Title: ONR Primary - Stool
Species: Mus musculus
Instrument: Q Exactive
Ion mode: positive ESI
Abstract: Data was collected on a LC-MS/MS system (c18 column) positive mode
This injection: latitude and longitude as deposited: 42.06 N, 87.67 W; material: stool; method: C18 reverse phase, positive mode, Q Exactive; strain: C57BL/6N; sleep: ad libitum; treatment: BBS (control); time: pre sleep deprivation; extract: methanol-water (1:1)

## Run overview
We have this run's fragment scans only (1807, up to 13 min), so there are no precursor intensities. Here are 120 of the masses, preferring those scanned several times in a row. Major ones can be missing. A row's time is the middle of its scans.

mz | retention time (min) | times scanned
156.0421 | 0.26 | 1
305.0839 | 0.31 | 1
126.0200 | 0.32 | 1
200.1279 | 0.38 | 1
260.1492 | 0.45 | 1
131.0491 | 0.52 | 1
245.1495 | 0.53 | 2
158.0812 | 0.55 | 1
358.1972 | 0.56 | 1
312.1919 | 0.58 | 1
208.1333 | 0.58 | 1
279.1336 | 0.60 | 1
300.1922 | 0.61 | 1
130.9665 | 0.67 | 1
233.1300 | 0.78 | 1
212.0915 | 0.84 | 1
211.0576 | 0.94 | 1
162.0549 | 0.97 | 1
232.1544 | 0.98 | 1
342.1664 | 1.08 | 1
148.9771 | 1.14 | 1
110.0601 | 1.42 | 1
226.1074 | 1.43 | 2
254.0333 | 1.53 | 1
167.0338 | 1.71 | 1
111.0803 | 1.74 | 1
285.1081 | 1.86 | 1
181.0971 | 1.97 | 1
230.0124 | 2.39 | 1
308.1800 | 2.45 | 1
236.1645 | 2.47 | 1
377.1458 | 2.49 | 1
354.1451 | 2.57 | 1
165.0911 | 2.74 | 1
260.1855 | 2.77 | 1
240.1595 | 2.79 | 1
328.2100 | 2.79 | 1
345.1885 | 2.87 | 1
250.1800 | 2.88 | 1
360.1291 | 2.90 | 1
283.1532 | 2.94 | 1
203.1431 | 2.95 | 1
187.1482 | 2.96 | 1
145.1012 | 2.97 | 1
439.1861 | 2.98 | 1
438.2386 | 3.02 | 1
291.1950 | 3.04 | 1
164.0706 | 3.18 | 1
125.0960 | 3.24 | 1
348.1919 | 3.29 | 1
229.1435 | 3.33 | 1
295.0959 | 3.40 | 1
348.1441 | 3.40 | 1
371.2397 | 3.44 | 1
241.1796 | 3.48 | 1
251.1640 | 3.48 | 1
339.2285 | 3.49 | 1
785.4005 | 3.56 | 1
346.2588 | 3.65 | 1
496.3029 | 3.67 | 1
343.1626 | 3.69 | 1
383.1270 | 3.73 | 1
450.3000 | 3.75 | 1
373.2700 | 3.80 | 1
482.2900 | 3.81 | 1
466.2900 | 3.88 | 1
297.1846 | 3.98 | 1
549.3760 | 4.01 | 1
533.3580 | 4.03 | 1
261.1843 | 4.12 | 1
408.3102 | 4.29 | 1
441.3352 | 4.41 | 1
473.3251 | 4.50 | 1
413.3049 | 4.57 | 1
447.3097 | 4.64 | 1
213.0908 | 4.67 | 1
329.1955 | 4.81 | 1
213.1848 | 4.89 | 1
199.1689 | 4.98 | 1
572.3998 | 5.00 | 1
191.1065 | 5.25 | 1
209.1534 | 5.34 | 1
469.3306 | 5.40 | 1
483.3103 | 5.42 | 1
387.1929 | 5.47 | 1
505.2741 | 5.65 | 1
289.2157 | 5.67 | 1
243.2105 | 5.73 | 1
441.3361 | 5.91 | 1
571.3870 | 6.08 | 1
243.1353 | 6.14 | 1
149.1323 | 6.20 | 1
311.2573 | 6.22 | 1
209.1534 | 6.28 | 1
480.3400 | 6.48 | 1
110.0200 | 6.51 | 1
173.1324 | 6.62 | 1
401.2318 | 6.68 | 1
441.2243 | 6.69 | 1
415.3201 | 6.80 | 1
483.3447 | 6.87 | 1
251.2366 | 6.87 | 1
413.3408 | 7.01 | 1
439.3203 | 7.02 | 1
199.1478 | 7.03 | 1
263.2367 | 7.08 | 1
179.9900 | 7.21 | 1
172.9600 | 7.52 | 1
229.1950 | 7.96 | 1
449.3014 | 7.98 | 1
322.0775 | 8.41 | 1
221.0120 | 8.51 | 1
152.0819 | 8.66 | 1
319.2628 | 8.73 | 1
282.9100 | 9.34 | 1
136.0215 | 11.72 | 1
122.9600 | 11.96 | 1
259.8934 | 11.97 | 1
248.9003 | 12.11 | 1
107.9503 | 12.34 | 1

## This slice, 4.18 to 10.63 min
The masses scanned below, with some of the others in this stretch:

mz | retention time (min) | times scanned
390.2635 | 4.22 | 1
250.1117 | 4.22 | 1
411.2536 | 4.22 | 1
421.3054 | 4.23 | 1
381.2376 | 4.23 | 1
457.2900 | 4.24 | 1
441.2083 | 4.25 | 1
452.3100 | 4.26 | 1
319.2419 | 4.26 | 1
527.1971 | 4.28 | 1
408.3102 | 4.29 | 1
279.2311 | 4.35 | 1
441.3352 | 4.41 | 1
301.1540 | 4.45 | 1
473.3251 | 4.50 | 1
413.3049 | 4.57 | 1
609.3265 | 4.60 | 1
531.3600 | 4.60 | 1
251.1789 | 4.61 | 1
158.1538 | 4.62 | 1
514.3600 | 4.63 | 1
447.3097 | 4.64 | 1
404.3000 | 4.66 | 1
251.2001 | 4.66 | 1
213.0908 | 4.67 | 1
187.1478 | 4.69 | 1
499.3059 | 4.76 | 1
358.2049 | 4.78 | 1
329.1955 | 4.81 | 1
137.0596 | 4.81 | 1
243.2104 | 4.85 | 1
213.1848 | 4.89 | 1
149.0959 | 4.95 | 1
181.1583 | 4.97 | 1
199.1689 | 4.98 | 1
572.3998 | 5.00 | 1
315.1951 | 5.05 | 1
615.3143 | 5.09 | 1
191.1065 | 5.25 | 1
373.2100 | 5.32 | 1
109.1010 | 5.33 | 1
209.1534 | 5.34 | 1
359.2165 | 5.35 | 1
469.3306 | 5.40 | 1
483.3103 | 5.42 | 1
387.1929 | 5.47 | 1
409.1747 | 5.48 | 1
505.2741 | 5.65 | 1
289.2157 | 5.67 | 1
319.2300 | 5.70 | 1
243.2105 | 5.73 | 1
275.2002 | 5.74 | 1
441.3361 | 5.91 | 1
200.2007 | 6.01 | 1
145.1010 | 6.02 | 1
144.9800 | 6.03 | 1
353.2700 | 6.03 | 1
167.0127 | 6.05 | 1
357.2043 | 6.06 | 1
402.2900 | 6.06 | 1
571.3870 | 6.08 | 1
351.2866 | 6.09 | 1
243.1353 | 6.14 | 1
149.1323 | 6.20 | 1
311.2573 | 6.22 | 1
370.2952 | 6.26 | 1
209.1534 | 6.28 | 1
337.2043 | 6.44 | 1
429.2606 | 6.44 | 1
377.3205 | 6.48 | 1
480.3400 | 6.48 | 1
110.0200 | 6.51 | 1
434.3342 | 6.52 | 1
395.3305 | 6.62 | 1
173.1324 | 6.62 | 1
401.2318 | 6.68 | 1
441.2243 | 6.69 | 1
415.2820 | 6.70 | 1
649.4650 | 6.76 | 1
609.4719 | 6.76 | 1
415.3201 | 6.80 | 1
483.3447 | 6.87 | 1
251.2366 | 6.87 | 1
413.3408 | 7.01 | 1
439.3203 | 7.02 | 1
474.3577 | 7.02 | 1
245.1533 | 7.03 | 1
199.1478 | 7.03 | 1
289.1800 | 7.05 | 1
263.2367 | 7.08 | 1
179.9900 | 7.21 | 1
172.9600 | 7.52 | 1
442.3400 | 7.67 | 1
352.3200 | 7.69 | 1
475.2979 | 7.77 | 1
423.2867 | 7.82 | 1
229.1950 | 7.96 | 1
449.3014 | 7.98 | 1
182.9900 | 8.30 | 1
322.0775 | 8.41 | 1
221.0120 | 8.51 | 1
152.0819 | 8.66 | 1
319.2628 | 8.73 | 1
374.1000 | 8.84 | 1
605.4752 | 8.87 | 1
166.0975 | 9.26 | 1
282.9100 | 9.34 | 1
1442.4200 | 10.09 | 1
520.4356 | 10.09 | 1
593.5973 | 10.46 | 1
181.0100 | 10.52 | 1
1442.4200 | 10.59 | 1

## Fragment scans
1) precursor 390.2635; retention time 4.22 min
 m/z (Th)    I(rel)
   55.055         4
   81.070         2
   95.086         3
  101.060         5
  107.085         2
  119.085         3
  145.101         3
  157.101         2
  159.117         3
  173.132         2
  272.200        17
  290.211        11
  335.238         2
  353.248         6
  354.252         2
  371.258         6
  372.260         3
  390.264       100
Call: Best ion formula, uncertain: C23H36NO4+.
Fragment ions:
- 55.055 C4H7+
- 81.070 C6H9+
- 95.086 C7H11+
- 101.060 C5H9O2+
- 107.085 C8H11+
- 119.085 C9H11+
- 145.101 C11H13+
- 157.101 C12H13+
- 159.117 C12H15+
- 173.132 C13H17+
- 272.200 C18H26NO+
- 290.211 C18H28NO2+
- 390.264 precursor

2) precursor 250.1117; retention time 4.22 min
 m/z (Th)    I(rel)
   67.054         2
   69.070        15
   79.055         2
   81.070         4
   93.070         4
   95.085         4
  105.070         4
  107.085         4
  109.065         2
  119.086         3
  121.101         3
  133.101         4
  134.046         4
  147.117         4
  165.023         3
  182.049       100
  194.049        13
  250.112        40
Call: Tentatively N-(3-methylbut-2-enyl)-2-methylsulfanyl-7H-purin-6-amine, CSc1nc(NCC=C(C)C)c2[nH]cnc2n1 (C11H15N5S, [M+H]+).
Fragment ions:
- 69.070 C5H9+
- 182.049 C6H8N5S+ loss of C5H8
- 194.049 C7H8N5S+ loss of C4H8
- 250.112 precursor
Candidates for C11H15N5S [M+H]+, with the chance of each:
- N-(3-methylbut-2-enyl)-2-methylsulfanyl-7H-purin-6-amine, CSc1nc(NCC=C(C)C)c2[nH]cnc2n1 (0.60)
- other (0.40)

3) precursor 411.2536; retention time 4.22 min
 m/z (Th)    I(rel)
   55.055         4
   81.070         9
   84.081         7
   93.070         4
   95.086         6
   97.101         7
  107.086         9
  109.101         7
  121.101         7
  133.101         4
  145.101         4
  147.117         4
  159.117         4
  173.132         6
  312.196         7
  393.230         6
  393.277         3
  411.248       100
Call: Small ions: 173.132 C13H17+, 159.117 C12H15+, 147.117 C11H15+, 145.101 C11H13+, 133.101 C10H13+, 121.101 C9H13+, 109.101 C8H13+, 107.086 C8H11+, 97.101 C7H13+, 95.086 C7H11+, 93.070 C7H9+, 84.081 C5H10N+, 81.070 C6H9+, 55.055 C4H7+. Candidate ion formulas, none certain: C27H31N4+ 0.19.

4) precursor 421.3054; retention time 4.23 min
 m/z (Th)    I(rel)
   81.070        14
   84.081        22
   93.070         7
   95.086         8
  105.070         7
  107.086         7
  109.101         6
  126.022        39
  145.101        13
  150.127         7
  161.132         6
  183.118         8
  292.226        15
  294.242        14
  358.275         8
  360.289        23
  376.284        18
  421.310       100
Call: Precursor loses CH3NO to 376.284. Small ions: 161.132 C12H17+, 150.127 C10H16N+, 145.101 C11H13+, 109.101 C8H13+, 107.086 C8H11+, 105.070 C8H9+, 95.086 C7H11+, 93.070 C7H9+, 84.081 C5H10N+, 81.070 C6H9+.

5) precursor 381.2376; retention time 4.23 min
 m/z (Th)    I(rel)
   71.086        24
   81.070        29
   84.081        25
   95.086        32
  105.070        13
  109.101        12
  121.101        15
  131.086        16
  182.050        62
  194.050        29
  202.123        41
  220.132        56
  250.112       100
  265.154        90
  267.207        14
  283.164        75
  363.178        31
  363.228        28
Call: Precursor loses H2O to 363.228. Small ions: 131.086 C10H11+, 121.101 C9H13+, 109.101 C8H13+, 105.070 C8H9+, 95.086 C7H11+, 84.081 C5H10N+, 81.070 C6H9+, 71.086 C5H11+.

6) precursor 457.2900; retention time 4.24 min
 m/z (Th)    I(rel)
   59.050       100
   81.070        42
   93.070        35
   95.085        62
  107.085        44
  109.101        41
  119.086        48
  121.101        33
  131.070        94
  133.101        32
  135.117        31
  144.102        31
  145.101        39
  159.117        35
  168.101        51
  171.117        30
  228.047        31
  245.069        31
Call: Candidate ion formulas, none certain: C23H41N2O7+ 0.56. If right, neutral C23H40N2O7, [M+H]+. Under C23H41N2O7+: assigned product ions: 171.117 C13H15+, 168.101 C9H14NO2+, 159.117 C12H15+, 145.101 C11H13+, 144.102 C7H14NO2+, 135.117 C10H15+, 133.101 C10H13+, 131.070 C6H11O3+, 121.101 C9H13+, 119.086 C9H11+, 109.101 C8H13+, 107.085 C8H11+, 95.085 C7H11+, 93.070 C7H9+, 81.070 C6H9+, 59.050 C3H7O+.

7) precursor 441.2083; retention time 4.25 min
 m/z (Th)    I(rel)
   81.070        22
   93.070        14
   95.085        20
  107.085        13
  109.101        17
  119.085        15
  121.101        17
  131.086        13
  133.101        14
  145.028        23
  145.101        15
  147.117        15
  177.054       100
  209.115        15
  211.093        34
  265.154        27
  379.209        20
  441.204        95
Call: Small ions: 147.117 C11H15+, 145.101 C11H13+, 133.101 C10H13+, 131.086 C10H11+, 121.101 C9H13+, 119.085 C9H11+, 109.101 C8H13+, 107.085 C8H11+, 95.085 C7H11+, 93.070 C7H9+, 81.070 C6H9+.

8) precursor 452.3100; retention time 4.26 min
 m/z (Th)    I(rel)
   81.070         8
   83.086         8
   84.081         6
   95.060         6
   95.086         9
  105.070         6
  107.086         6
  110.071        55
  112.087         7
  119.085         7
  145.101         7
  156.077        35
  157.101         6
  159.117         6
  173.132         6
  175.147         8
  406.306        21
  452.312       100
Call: C24H42N3O5+; most likely C24H41N3O5 as [M+H]+. No structure assigned. This scan alone may not settle the call.
Fragment ions:
- 81.070 C6H9+
- 83.086 C6H11+
- 84.081 C5H10N+
- 95.060 C5H7N2+
- 95.086 C7H11+
- 105.070 C8H9+
- 107.086 C8H11+
- 110.071 C5H8N3+
- 112.087 C5H10N3+
- 119.085 C9H11+
- 145.101 C11H13+
- 156.077 C6H10N3O2+
- 157.101 C12H13+
- 159.117 C12H15+
- 173.132 C13H17+
- 175.147 C13H19+
- 406.306 C23H40N3O3+ loss of CH2O2
- 452.312 precursor
Candidates for C24H41N3O5 [M+H]+, with the chance of each:
- O=C(O)CCCCCCCCCCCCCCCCC(=O)NC(Cc1cnc[nH]1)C(=O)O (in silico) (0.15)
- other (0.85)

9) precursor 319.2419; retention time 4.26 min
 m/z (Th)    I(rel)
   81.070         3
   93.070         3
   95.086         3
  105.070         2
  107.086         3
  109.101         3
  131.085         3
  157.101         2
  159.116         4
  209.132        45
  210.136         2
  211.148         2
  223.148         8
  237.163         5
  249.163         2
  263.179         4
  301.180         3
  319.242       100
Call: Best ion formula, uncertain: C24H31+. This scan alone may not settle the call.
Fragment ions:
- 81.070 C6H9+
- 93.070 C7H9+
- 95.086 C7H11+
- 105.070 C8H9+
- 107.086 C8H11+
- 109.101 C8H13+
- 131.085 C10H11+
- 157.101 C12H13+
- 159.116 C12H15+
- 209.132 C16H17+
- 211.148 C16H19+
- 223.148 C17H19+ loss of C7H12
- 237.163 C18H21+ loss of C6H10
- 249.163 C19H21+ loss of C5H10
- 263.179 C20H23+ loss of C4H8
- 319.242 precursor

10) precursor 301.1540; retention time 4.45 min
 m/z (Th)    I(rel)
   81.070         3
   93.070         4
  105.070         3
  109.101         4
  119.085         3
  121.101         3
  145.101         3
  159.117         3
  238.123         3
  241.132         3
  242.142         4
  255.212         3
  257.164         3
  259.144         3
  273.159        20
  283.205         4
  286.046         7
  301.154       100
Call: Best ion formula, uncertain: C17H21N2O3+.
Fragment ions:
- 81.070 C6H9+
- 93.070 C7H9+
- 105.070 C8H9+
- 109.101 C8H13+
- 119.085 C9H11+
- 121.101 C9H13+
- 145.101 C11H13+
- 159.117 C12H15+
- 238.123 C16H16NO+ loss of CH5NO2
- 241.132 C15H17N2O+ loss of C2H4O2
- 242.142 C15H18N2O+•
- 257.164 C16H21N2O+ loss of CO2
- 259.144 C15H19N2O2+ loss of C2H2O
- 273.159 C16H21N2O2+ loss of CO
- 301.154 precursor

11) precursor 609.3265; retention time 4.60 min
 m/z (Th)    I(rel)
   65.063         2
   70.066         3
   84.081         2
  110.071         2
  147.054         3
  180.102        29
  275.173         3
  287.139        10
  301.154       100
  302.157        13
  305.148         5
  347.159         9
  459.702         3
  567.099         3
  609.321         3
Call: C33H45N4O7+; most likely C33H44N4O7 as [M+H]+. No structure assigned.
Fragment ions:
- 180.102 C10H14NO2+
- 287.139 C16H19N2O3+
- 301.154 C17H21N2O3+
- 347.159 C18H23N2O5+
- 609.321 precursor
Candidates for C33H44N4O7 [M+H]+, with the chance of each:
- C=CC1=C(C)C(Cc2[nH]c(Cc3[nH]c(CC4NC(=O)C(C)C4CCO)c(C)c3CCC(=O)O)c(CCC(=O)O)c2C)NC1=O (0.12)
- other (0.88)

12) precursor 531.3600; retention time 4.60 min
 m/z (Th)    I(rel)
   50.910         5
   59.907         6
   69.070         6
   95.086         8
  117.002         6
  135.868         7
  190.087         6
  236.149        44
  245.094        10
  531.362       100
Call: Small ions: 95.086 C7H11+, 69.070 C5H9+.

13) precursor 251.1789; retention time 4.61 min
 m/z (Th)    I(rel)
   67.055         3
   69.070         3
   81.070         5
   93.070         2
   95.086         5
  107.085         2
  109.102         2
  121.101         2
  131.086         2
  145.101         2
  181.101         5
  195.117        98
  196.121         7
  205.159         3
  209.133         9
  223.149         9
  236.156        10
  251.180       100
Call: The ion is C19H23+.
Fragment ions:
- 81.070 C6H9+
- 95.086 C7H11+
- 181.101 C14H13+ loss of C5H10
- 195.117 C15H15+ loss of C4H8
- 209.133 C16H17+ loss of C3H6
- 236.156 C18H20+•
- 251.180 precursor

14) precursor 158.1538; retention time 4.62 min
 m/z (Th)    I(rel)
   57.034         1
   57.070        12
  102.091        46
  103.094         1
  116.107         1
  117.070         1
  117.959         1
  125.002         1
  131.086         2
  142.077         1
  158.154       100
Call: C9H20NO+; most likely C9H19NO as [M+H]+. No structure assigned.
Fragment ions:
- 57.070 C4H9+
- 102.091 C5H12NO+ loss of C4H8
- 158.154 precursor

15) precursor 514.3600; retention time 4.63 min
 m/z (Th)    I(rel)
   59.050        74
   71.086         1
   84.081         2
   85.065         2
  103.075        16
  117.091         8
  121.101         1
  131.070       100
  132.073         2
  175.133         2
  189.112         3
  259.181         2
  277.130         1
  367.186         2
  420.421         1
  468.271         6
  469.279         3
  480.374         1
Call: C24H52NO10+; most likely C24H48O10 as [M+NH4]+. No structure assigned.
Fragment ions:
- 59.050 C3H7O+
- 103.075 C5H11O2+
- 117.091 C6H13O2+
- 131.070 C6H11O3+
Candidates for C24H48O10 [M+NH4]+, with the chance of each:
- CC(O)COC(C)COC(C)COC(C)COC(C)COC(C)COC(C)COC(C)C(=O)O (in silico) (0.16)
- CC(O)COC(C)COC(C)COC(C)C(=O)OC(C)COC(C)COC(C)COC(C)CO (0.08)
- CC(O)COC(C)COC(C)COC(C)COC(C)COC(C)COC(C)COCCC(=O)O (0.04)
- other (0.72)

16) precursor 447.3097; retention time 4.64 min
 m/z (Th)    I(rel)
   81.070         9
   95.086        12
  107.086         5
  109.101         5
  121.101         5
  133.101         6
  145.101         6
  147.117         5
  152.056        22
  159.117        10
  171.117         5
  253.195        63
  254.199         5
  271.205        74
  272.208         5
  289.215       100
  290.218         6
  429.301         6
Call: The ion is C27H43O5+.
Fragment ions:
- 81.070 C6H9+
- 95.086 C7H11+
- 107.086 C8H11+
- 109.101 C8H13+
- 121.101 C9H13+
- 133.101 C10H13+
- 145.101 C11H13+
- 147.117 C11H15+
- 159.117 C12H15+
- 171.117 C13H15+
- 253.195 C19H25+
- 271.205 C19H27O+
- 289.215 C19H29O2+
- 429.301 C27H41O4+ loss of H2O

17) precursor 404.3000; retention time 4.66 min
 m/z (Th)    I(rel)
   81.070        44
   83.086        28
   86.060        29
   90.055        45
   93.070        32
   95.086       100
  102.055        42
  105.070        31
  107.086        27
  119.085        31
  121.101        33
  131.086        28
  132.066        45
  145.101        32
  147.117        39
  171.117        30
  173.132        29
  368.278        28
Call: Best ion formula, uncertain: C21H42NO6+.
Fragment ions:
- 81.070 C6H9+
- 83.086 C6H11+
- 86.060 C4H8NO+
- 90.055 C3H8NO2+
- 93.070 C7H9+
- 95.086 C7H11+
- 102.055 C4H8NO2+
- 105.070 C8H9+
- 107.086 C8H11+
- 119.085 C9H11+
- 121.101 C9H13+
- 131.086 C10H11+
- 132.066 C5H10NO3+
- 145.101 C11H13+
- 147.117 C11H15+
- 171.117 C13H15+
- 173.132 C13H17+
- 368.278 C21H38NO4+ loss of 2 H2O

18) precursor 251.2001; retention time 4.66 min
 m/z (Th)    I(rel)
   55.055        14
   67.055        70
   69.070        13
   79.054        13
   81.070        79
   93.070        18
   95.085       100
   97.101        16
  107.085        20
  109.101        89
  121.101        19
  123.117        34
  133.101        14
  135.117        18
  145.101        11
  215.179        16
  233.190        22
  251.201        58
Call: The ion is C16H27O2+. Class: Fatty Acyls.
Fragment ions:
- 55.055 C4H7+
- 67.055 C5H7+
- 69.070 C5H9+
- 79.054 C6H7+
- 81.070 C6H9+
- 93.070 C7H9+
- 95.085 C7H11+
- 97.101 C7H13+
- 107.085 C8H11+
- 109.101 C8H13+
- 121.101 C9H13+
- 123.117 C9H15+
- 133.101 C10H13+
- 135.117 C10H15+
- 215.179 C16H23+ loss of 2 H2O
- 233.190 C16H25O+ loss of H2O
- 251.201 precursor

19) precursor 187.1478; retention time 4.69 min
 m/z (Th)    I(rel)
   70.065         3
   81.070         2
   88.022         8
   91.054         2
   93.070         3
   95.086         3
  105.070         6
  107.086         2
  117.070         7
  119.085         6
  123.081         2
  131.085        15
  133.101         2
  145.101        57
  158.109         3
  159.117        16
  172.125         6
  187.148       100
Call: The ion is C14H19+.
Fragment ions:
- 93.070 C7H9+ loss of C7H10
- 95.086 C7H11+ loss of C7H8
- 105.070 C8H9+ loss of C6H10
- 117.070 C9H9+ loss of C5H10
- 119.085 C9H11+ loss of C5H8
- 131.085 C10H11+ loss of C4H8
- 145.101 C11H13+ loss of C3H6
- 159.117 C12H15+ loss of C2H4
- 172.125 C13H16+•
- 187.148 precursor

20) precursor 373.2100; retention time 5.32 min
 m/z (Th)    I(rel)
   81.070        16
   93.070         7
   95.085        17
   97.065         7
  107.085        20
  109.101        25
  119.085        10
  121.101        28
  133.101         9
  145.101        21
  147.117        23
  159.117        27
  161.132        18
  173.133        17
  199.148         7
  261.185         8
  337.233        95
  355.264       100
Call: Precursor loses HCl to 337.233. Small ions: 173.133 C13H17+, 161.132 C12H17+, 159.117 C12H15+, 147.117 C11H15+, 145.101 C11H13+, 133.101 C10H13+, 121.101 C9H13+, 119.085 C9H11+, 109.101 C8H13+, 107.085 C8H11+, 97.065 C6H9O+, 95.085 C7H11+, 93.070 C7H9+, 81.070 C6H9+.

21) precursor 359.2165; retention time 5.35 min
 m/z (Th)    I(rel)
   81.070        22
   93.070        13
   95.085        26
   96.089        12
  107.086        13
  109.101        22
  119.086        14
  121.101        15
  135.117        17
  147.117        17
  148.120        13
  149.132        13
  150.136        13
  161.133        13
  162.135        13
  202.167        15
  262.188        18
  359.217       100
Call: Small ions: 161.133 C12H17+, 149.132 C11H17+, 147.117 C11H15+, 135.117 C10H15+, 121.101 C9H13+, 119.086 C9H11+, 109.101 C8H13+, 107.086 C8H11+, 95.085 C7H11+, 93.070 C7H9+, 81.070 C6H9+. Candidate ion formulas, none certain: C17H31N2O6+ 0.16.

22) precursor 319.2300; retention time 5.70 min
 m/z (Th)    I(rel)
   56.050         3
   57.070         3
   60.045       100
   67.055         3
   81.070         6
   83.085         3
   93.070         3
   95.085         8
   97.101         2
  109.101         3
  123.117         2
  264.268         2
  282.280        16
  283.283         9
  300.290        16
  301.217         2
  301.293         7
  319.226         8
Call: Small ions: 95.085 C7H11+, 81.070 C6H9+, 60.045 C2H6NO+.

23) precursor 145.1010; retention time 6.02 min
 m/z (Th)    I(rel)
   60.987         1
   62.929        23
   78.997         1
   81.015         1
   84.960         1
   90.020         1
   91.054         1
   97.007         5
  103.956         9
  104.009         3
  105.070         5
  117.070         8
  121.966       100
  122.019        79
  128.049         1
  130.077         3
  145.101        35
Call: Best ion formula, uncertain: C11H13+. Possibly formed in the source. Much of the strong signal is not assigned to this ion.

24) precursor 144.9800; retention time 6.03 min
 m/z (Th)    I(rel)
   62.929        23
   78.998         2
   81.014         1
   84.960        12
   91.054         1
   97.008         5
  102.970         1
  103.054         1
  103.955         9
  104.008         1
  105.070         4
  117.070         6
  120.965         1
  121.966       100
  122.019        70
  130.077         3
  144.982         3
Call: Likely inorganic or metal-containing ion.

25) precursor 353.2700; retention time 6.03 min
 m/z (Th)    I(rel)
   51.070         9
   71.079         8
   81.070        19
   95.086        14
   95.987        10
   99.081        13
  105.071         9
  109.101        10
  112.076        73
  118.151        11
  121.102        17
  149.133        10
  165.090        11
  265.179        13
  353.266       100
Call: Best ion formula, uncertain: C21H37O4+. This scan alone may not settle the call.

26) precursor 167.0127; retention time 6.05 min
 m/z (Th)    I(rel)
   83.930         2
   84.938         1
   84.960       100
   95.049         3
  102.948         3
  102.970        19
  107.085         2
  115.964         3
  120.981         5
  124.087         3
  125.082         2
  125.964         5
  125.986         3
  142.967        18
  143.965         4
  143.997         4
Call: Likely inorganic or metal-containing ion.

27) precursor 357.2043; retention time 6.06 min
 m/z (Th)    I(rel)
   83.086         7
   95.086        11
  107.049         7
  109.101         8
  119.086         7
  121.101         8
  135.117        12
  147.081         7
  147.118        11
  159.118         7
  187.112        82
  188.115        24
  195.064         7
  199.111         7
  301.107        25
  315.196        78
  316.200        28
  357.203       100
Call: Small ions: 135.117 C10H15+, 121.101 C9H13+, 119.086 C9H11+, 109.101 C8H13+, 107.049 C7H7O+, 95.086 C7H11+, 83.086 C6H11+.

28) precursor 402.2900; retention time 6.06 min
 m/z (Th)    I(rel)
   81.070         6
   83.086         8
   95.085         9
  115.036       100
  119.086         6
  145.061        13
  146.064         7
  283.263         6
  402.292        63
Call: Best ion formula, uncertain: C20H42NaO6+. The selected precursor is its M+1 isotope peak.

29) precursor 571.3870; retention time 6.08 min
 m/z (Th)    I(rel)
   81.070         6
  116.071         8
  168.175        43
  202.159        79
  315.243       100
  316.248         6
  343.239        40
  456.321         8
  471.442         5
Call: Small ions: 168.175 C11H22N+, 116.071 C5H10NO2+, 81.070 C6H9+. Candidate ion formulas, none certain: C30H56N2O6P+ 0.13.

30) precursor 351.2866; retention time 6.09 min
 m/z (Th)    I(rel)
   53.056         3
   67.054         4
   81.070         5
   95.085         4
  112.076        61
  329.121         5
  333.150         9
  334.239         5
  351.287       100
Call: Best ion formula, uncertain: C20H40NaO3+. This scan alone may not settle the call.

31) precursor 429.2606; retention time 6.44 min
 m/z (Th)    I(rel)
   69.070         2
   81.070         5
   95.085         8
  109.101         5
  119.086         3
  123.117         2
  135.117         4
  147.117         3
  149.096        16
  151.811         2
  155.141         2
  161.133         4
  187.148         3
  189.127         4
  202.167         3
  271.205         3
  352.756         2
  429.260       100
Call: Best ion formula, uncertain: C24H38NaO5+.
Fragment ions:
- 69.070 C5H9+
- 81.070 C6H9+
- 95.085 C7H11+
- 109.101 C8H13+
- 119.086 C9H11+
- 123.117 C9H15+
- 135.117 C10H15+
- 147.117 C11H15+
- 149.096 C10H13O+
- 161.133 C12H17+
- 187.148 C14H19+
- 189.127 C13H17O+
- 271.205 C19H27O+
- 429.260 precursor

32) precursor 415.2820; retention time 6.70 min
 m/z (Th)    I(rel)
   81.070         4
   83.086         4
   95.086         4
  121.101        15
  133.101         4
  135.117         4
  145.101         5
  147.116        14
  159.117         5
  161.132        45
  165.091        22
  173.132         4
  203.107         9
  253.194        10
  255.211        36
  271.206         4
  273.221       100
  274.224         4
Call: C24H40NaO4+; most likely C24H40O4 as [M+Na]+. No structure assigned.
Fragment ions:
- 81.070 C6H9+
- 121.101 C9H13+
- 133.101 C10H13+
- 145.101 C11H13+
- 147.116 C11H15+
- 159.117 C12H15+
- 161.132 C12H17+
- 165.091 C10H13O2+
- 203.107 C13H15O2+
- 255.211 C19H27+
- 271.206 C19H27O+
- 273.221 C19H29O+
Candidates for C24H40O4 [M+Na]+, with the chance of each:
- Deoxycholic acid, CC(CCC(=O)O)C1CCC2C3CCC4CC(O)CCC4(C)C3CC(O)C12C (0.08)
- CC(CCC(=O)O)C1CCC2C3CCC4CC(O)CCC4(C)C3C(O)CC12C (0.06)
- Avideoxycholic acid, CC(CCC(=O)O)C1C(O)CC2C3CCC4CC(O)CCC4(C)C3CCC21C (0.04)
- Isodeoxycholic acid, CC(CCC(=O)O)C1CCC2C3C(O)CC4CCCCC4(C)C3CC(O)C12C (0.04)
- ChenoDeoxyCholic acid, CC(CCC(=O)O)C1CCC2C3C(O)CC4CC(O)CCC4(C)C3CCC12C (0.03)
- other (0.75)

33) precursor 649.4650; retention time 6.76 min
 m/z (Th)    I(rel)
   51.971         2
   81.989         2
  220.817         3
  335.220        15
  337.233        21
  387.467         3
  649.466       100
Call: Candidate ion formulas, none certain: C36H66NaO8+ 0.11.

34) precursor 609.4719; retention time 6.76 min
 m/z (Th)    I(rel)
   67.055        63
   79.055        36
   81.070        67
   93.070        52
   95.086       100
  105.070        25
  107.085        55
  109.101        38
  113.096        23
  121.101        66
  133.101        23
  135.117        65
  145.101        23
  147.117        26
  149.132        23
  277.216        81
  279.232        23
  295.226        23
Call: Candidate ion formulas, none certain: C36H65O7+ 0.86. If right, neutral C36H64O7, [M+H]+. Under C36H65O7+: fragment formulas: 295.226 C18H31O3+, 279.232 C18H31O2+, 277.216 C18H29O2+, 149.132 C11H17+, 147.117 C11H15+, 145.101 C11H13+, 135.117 C10H15+, 133.101 C10H13+, 121.101 C9H13+, 113.096 C7H13O+, 109.101 C8H13+, 107.085 C8H11+, 105.070 C8H9+, 95.086 C7H11+, 93.070 C7H9+, 81.070 C6H9+, 79.055 C6H7+, 67.055 C5H7+. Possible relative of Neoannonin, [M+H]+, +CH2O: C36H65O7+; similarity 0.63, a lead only.

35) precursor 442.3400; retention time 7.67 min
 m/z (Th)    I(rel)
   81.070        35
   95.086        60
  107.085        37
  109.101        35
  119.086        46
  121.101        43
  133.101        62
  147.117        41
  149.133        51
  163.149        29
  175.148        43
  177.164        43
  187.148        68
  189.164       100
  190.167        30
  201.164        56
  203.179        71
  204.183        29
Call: Small ions: 163.149 C12H19+, 149.133 C11H17+, 147.117 C11H15+, 133.101 C10H13+, 121.101 C9H13+, 119.086 C9H11+, 109.101 C8H13+, 107.085 C8H11+, 95.086 C7H11+, 81.070 C6H9+.

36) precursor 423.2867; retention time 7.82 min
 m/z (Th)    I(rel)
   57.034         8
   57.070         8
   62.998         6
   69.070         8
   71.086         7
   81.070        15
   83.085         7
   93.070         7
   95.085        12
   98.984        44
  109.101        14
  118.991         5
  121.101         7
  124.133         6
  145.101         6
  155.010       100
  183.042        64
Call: Likely the lipid LPA O-18:1 (C21H43O6P, [M+H]+).
Fragment ions:
- 57.034 C3H5O+
- 57.070 C4H9+
- 69.070 C5H9+
- 71.086 C5H11+
- 81.070 C6H9+
- 83.085 C6H11+
- 93.070 C7H9+
- 95.085 C7H11+
- 98.984 H4O4P+
- 109.101 C8H13+
- 121.101 C9H13+
- 145.101 C11H13+
- 155.010 C3H8O5P+
- 183.042 C5H12O5P+

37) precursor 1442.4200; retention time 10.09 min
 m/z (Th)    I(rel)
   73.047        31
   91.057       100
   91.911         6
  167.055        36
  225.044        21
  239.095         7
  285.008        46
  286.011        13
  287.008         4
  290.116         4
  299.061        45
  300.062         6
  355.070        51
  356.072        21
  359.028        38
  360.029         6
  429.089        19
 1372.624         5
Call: Likely siloxane background ion.

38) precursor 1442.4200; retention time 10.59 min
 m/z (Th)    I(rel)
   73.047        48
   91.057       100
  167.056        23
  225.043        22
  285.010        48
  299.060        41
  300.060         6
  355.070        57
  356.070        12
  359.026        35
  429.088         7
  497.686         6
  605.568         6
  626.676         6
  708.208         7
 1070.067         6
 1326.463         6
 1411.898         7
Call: Likely siloxane background ion.

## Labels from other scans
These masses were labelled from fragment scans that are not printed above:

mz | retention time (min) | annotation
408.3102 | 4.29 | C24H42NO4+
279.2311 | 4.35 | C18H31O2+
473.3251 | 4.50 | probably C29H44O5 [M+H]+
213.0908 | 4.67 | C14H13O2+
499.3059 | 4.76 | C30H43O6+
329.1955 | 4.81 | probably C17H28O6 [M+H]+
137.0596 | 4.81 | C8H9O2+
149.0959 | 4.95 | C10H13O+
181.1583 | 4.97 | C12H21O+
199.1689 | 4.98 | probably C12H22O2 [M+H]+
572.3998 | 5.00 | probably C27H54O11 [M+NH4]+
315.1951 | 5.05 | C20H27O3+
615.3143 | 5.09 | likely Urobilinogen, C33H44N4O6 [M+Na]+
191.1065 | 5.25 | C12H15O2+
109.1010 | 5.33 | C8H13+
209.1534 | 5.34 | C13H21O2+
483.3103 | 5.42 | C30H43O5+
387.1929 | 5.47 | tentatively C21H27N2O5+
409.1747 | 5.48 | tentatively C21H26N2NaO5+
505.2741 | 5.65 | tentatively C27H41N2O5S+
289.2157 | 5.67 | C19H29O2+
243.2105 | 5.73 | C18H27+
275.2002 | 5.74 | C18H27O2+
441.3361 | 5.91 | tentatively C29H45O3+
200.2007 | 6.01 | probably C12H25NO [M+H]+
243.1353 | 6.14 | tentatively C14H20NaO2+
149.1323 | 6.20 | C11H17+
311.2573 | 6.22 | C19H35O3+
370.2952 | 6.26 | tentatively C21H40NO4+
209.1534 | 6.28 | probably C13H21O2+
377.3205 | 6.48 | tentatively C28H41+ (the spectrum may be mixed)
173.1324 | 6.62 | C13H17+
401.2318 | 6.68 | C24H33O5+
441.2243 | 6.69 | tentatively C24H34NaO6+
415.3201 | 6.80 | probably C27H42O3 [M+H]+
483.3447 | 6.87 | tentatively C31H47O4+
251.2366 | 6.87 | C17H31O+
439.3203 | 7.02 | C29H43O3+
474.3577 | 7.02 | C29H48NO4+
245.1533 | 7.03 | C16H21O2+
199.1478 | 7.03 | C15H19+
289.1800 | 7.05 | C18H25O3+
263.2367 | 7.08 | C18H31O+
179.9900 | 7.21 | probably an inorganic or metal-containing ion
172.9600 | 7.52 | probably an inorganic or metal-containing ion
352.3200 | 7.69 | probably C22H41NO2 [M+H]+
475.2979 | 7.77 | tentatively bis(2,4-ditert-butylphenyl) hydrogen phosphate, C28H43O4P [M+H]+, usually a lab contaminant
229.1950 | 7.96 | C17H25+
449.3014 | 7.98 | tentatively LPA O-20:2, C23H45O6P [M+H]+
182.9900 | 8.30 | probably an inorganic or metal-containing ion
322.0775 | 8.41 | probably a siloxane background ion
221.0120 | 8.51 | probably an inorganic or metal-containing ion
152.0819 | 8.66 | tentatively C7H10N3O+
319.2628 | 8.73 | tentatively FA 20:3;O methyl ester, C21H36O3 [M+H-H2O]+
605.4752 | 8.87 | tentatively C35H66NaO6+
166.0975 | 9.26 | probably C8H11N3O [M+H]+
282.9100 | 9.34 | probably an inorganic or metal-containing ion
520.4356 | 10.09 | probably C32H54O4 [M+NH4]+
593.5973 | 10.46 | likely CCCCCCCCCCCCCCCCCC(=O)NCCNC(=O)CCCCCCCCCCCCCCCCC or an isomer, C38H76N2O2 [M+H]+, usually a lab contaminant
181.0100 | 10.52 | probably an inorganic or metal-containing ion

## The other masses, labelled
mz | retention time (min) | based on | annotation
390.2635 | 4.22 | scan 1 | tentatively C23H36NO4+
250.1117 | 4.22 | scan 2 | tentatively N-(3-methylbut-2-enyl)-2-methylsulfanyl-7H-purin-6-amine, C11H15N5S [M+H]+
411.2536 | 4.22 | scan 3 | not assigned
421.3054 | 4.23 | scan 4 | not assigned
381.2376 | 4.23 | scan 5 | not assigned
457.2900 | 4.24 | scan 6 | not assigned
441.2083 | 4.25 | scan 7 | not assigned
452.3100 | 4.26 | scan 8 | probably C24H41N3O5 [M+H]+
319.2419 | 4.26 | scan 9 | tentatively C24H31+
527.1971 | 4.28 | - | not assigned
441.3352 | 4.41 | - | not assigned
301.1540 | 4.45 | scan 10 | tentatively C17H21N2O3+
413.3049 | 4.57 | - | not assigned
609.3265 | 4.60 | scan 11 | probably C33H44N4O7 [M+H]+
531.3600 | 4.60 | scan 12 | not assigned
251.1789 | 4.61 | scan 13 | C19H23+
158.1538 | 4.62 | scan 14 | probably C9H19NO [M+H]+
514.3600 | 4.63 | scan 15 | probably C24H48O10 [M+NH4]+
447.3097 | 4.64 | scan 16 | C27H43O5+
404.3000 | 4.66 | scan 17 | tentatively C21H42NO6+
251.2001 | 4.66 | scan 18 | C16H27O2+
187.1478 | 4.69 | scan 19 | C14H19+
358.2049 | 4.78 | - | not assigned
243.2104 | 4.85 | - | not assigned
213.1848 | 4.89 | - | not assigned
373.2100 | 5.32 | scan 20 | not assigned
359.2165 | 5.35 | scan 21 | not assigned
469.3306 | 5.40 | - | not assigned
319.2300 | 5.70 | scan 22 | not assigned
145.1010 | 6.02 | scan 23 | tentatively C11H13+ (the spectrum may be mixed)
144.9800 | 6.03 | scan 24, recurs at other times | probably an inorganic or metal-containing ion (perhaps background, or a peak's tail)
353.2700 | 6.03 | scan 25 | tentatively C21H37O4+
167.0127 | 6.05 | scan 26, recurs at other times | probably an inorganic or metal-containing ion (perhaps background, or a peak's tail)
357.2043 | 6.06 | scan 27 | not assigned
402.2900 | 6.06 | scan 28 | perhaps an isotope peak of C20H42NaO6+
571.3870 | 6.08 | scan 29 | not assigned
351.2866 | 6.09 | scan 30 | tentatively C20H40NaO3+
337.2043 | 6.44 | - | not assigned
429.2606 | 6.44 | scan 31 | tentatively C24H38NaO5+
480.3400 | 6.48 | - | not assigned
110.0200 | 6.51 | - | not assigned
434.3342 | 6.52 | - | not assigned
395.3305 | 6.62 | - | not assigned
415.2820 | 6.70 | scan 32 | probably C24H40O4 [M+Na]+
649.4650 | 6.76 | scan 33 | not assigned
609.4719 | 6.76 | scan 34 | not assigned
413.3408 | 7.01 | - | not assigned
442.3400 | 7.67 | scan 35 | not assigned
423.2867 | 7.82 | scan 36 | likely LPA O-18:1, C21H43O6P [M+H]+
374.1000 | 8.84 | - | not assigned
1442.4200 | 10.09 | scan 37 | probably a siloxane background ion
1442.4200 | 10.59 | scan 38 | probably a siloxane background ion